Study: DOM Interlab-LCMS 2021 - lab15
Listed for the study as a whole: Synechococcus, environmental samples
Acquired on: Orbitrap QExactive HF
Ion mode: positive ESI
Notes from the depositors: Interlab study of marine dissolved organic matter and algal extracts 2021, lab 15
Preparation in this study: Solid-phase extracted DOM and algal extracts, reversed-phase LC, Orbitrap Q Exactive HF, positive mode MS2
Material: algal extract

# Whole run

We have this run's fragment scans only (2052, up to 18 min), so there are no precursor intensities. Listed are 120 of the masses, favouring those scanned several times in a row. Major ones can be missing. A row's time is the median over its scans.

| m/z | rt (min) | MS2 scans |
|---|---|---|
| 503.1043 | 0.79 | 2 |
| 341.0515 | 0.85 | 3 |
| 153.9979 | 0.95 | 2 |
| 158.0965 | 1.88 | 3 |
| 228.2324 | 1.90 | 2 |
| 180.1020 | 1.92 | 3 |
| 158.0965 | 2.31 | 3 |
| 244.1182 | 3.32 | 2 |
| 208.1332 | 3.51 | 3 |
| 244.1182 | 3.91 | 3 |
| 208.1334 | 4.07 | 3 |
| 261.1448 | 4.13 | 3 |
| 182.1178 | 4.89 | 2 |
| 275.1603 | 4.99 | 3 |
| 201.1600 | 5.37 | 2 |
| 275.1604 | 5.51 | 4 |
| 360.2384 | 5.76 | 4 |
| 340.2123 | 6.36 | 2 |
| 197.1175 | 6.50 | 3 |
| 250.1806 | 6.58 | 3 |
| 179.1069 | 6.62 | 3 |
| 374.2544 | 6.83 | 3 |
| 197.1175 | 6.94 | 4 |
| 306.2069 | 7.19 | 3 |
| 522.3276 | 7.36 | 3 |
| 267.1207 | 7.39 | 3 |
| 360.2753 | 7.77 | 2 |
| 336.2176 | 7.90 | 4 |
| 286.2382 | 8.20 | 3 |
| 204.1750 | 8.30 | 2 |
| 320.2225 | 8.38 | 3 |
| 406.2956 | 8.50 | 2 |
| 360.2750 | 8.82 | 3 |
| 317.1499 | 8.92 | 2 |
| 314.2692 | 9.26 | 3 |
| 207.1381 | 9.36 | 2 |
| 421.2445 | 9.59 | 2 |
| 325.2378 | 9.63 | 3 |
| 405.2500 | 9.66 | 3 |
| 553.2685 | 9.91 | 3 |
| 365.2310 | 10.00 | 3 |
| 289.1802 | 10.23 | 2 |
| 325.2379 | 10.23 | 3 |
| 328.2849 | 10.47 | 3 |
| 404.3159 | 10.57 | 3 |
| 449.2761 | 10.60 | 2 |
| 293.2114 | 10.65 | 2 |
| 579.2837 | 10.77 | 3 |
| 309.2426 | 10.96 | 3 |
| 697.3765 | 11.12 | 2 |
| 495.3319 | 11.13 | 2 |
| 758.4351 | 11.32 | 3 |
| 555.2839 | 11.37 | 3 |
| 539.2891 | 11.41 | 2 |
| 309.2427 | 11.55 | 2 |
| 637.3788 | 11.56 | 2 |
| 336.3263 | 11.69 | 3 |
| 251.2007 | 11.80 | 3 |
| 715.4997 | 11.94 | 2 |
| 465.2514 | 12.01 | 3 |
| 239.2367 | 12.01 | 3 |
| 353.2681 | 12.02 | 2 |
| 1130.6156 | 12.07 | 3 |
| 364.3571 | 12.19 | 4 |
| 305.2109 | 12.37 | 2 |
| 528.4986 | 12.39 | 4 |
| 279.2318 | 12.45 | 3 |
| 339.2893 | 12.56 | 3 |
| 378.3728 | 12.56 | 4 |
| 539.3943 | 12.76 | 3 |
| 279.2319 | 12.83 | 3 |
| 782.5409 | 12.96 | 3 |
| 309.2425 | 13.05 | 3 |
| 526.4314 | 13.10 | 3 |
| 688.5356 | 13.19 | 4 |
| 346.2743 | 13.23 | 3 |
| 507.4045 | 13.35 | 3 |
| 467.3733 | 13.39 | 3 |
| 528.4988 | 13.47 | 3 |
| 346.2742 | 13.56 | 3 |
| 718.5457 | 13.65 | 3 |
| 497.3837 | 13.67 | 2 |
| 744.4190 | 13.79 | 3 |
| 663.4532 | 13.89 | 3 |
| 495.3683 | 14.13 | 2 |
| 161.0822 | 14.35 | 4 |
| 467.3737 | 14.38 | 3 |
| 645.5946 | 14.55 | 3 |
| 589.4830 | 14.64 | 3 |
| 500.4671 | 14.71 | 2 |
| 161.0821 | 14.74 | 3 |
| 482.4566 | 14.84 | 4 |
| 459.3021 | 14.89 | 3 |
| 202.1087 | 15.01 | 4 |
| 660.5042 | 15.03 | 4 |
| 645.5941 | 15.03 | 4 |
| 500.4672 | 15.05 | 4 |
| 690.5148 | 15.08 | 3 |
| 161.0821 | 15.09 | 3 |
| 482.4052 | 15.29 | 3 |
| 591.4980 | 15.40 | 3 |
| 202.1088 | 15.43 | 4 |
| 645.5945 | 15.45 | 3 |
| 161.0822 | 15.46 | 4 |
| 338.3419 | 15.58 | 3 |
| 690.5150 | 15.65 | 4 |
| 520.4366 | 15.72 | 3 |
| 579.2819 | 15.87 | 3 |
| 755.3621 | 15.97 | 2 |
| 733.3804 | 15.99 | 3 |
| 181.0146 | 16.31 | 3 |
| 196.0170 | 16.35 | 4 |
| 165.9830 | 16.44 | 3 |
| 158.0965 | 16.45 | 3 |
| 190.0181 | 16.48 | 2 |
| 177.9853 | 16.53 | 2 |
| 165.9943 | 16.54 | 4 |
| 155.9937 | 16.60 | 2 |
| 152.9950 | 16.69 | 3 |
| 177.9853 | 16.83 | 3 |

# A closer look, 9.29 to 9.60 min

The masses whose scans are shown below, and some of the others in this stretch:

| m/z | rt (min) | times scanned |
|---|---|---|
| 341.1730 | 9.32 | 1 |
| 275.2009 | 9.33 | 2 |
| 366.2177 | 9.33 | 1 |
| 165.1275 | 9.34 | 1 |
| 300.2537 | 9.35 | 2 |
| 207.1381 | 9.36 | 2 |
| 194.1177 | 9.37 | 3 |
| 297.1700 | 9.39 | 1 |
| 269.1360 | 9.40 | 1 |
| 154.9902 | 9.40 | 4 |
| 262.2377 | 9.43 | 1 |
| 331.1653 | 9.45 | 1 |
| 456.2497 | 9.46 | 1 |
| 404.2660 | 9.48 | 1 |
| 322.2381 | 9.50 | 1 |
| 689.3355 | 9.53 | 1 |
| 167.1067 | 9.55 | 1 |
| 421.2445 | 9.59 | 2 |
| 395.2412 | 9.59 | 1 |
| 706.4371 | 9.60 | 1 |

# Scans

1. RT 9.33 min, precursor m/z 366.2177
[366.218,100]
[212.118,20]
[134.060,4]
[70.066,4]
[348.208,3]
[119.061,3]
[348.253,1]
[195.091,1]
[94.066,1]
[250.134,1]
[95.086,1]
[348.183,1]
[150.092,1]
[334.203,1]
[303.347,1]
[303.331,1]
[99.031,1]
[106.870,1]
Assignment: Fragment formulas: 212.118 C13H14N3+, 134.060 C8H8NO+. Likely formula C22H27N3O2 ([M+H]+, ion C22H28N3O2+). (p = 0.86)

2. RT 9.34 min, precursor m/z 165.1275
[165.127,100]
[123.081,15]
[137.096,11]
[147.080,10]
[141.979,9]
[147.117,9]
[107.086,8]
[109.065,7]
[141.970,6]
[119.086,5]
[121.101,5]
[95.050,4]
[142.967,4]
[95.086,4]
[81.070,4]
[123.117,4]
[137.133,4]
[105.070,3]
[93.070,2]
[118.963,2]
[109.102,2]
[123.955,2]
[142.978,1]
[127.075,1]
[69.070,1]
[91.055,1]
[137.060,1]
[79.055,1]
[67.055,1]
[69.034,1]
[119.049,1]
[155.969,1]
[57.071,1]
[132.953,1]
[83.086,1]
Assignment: Peaks explained: 147.117 C11H15+, 137.096 C9H13O+, 123.081 C8H11O+, 107.086 C8H11+. Ion formula C11H17O+; adduct and structure open. (p = 1.00)

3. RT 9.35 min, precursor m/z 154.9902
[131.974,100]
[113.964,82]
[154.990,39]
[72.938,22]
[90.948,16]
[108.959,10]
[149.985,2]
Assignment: Likely inorganic or metal-containing ion. (p = 0.80)

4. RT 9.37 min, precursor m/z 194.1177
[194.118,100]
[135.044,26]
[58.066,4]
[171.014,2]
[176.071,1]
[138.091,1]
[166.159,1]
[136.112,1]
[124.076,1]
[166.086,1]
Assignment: Losses from the precursor: C3H9N to 135.044. Peaks explained: 138.091 C8H12NO+, 135.044 C8H7O2+, 58.066 C3H8N+. [M]+ of C11H16NO2; a weak lead is (4-carboxyphenyl)methyl-trimethylazanium, C[N+](C)(C)Cc1ccc(C(=O)O)cc1 or something close to it. (p = 0.52).
Structure candidates for C11H16NO2 [M]+, most likely first:
  (4-carboxyphenyl)methyl-trimethylazanium, C[N+](C)(C)Cc1ccc(C(=O)O)cc1, p=34%
  (3-carboxyphenyl)methyl-trimethylazanium, C[N+](C)(C)Cc1cccc(C(=O)O)c1, p=6%
  something else, p=60%

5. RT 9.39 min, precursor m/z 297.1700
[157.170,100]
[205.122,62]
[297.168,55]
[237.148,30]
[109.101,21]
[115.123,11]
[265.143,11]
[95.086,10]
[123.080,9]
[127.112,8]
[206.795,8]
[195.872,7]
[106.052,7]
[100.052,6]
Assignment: Tentative composition C16H25O5+. This spectrum alone may not be enough to confirm it.

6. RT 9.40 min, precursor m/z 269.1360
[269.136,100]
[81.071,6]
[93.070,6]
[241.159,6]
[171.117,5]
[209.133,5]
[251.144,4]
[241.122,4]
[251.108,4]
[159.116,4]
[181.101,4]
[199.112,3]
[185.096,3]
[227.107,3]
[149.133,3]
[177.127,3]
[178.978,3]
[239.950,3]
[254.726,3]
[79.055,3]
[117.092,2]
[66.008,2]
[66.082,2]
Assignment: Tentative composition C12H22NaO5+. Another ion of the same compound would help confirm this.

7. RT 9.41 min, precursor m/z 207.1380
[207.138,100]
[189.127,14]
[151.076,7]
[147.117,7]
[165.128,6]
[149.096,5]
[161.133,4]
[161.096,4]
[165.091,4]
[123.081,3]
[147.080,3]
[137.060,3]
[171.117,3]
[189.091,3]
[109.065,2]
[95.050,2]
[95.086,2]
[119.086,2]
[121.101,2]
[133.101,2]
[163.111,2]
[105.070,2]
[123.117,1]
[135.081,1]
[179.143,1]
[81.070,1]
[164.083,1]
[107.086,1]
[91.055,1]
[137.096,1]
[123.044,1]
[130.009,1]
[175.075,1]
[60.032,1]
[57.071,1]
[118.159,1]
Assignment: Fragment formulas: 189.127 C13H17O+, 151.076 C9H11O2+, 147.117 C11H15+. Ion formula C13H19O2+; adduct and structure open. (p = 1.00)

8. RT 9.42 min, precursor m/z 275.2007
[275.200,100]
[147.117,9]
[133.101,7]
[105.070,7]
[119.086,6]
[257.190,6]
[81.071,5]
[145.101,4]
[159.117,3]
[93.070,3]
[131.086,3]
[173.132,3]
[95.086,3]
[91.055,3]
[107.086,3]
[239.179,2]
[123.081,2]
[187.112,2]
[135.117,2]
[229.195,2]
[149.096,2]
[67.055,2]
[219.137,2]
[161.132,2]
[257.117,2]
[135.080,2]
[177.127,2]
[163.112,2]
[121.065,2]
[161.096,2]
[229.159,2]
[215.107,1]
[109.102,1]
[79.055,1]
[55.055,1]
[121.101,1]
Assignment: Fragment formulas: 147.117 C11H15+, 133.101 C10H13+, 105.070 C8H9+. Ion formula C18H27O2+; adduct and structure open. (p = 1.00) Likely class: Fatty Acyls.

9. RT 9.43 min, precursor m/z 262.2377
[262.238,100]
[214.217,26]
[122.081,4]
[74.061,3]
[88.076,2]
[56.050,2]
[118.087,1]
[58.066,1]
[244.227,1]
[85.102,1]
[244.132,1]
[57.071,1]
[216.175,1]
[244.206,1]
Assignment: Assigned product ions: 214.217 C13H28NO+, 122.081 C4H12NO3+, 74.061 C3H8NO+. Ion formula C14H32NO3+; adduct and structure open. (p = 0.98)

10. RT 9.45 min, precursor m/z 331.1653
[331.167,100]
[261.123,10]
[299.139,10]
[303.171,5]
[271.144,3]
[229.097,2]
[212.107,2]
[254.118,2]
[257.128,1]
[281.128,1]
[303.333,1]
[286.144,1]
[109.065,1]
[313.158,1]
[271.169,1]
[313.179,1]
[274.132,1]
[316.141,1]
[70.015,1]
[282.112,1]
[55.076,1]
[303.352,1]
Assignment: Assigned ions: 303.171 C17H23N2O3+, 299.139 C17H19N2O3+, 271.144 C16H19N2O2+, 261.123 C14H17N2O3+. Likely formula C18H22N2O4 ([M+H]+, ion C18H23N2O4+). (p = 0.75).
Structure candidates for C18H22N2O4 [M+H]+, most likely first:
  CCC1=C(C)C(=Cc2[nH]c(C=O)c(CCC(=O)OC)c2C)NC1=O, p=6%
  CCC1=C(C)C(=O)NC1=Cc1[nH]c(C=O)c(CCC(=O)OC)c1C, p=5%
  something else, p=89%

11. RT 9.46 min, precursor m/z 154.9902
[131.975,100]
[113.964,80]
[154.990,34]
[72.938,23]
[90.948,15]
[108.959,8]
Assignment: Likely inorganic or metal-containing ion. (p = 0.80)

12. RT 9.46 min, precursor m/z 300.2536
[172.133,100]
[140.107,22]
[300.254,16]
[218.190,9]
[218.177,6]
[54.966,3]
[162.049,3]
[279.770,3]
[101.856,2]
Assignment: Fragment formulas: 218.177 C11H24NO3+, 172.133 C9H18NO2+, 140.107 C8H14NO+. Tentative composition C17H34NO3+. (p = 0.87)

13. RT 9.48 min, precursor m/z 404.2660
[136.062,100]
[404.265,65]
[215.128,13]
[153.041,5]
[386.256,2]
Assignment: Fragment formulas: 153.041 C5H5N4O2+, 136.062 C5H6N5+. Likely formula C21H33N5O3 ([M+H]+, ion C21H34N5O3+). (p = 0.84).
Structure candidates for C21H33N5O3 [M+H]+, most likely first:
  O=C(O)CCCCCCCCCCCCCCC(=O)Nc1ncnc2nc[nH]c12 (in silico), p=23%
  something else, p=77%

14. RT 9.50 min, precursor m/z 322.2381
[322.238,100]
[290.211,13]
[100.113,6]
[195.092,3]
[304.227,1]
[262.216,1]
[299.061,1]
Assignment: Assigned ions: 304.227 C19H30NO2+, 290.211 C18H28NO2+, 100.113 C6H14N+. Likely formula C19H31NO3 ([M+H]+, ion C19H32NO3+). (p = 0.85)

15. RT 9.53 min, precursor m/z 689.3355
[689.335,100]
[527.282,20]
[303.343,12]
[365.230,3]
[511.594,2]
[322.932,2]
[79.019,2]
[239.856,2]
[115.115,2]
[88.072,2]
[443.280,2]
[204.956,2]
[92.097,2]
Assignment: Losses from the precursor: C6H10O5 to 527.282, C12H20O10 to 365.230.

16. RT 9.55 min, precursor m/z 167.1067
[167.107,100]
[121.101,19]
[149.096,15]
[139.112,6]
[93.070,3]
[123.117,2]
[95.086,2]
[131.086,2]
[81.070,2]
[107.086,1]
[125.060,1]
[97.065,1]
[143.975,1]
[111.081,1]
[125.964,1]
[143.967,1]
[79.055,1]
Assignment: Fragments: 149.096 C10H13O+, 121.101 C9H13+. Likely formula C10H14O2 ([M+H]+, ion C10H15O2+). (p = 0.93)

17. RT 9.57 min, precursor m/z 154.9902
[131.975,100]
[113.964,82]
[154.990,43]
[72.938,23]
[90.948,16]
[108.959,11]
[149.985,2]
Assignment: Likely inorganic or metal-containing ion. (p = 0.80)

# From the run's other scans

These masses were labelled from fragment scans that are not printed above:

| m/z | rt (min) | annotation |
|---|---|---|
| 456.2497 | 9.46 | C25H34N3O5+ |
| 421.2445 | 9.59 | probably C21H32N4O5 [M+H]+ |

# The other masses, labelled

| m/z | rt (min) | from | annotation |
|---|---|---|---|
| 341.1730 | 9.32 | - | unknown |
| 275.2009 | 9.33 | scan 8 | C18H27O2+ |
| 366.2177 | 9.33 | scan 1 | probably C22H27N3O2 [M+H]+ |
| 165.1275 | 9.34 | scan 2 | C11H17O+ |
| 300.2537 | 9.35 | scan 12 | tentatively C17H34NO3+ |
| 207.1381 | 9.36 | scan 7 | C13H19O2+ |
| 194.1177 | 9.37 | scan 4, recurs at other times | tentatively (4-carboxyphenyl)methyl-trimethylazanium or an isomer, C11H16NO2 [M]+, usually a lab contaminant (perhaps background, or a peak's tail) |
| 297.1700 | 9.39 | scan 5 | tentatively C16H25O5+ |
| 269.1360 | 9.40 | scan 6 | tentatively C12H22NaO5+ |
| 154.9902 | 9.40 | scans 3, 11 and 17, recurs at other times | probably an inorganic or metal-containing ion (perhaps background, or a peak's tail) |
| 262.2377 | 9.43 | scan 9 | C14H32NO3+ |
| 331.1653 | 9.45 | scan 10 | probably C18H22N2O4 [M+H]+ |
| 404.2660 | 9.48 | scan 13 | probably C21H33N5O3 [M+H]+ |
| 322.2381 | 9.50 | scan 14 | probably C19H31NO3 [M+H]+ |
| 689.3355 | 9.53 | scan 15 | unknown |
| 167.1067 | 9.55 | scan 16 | probably C10H14O2 [M+H]+ |
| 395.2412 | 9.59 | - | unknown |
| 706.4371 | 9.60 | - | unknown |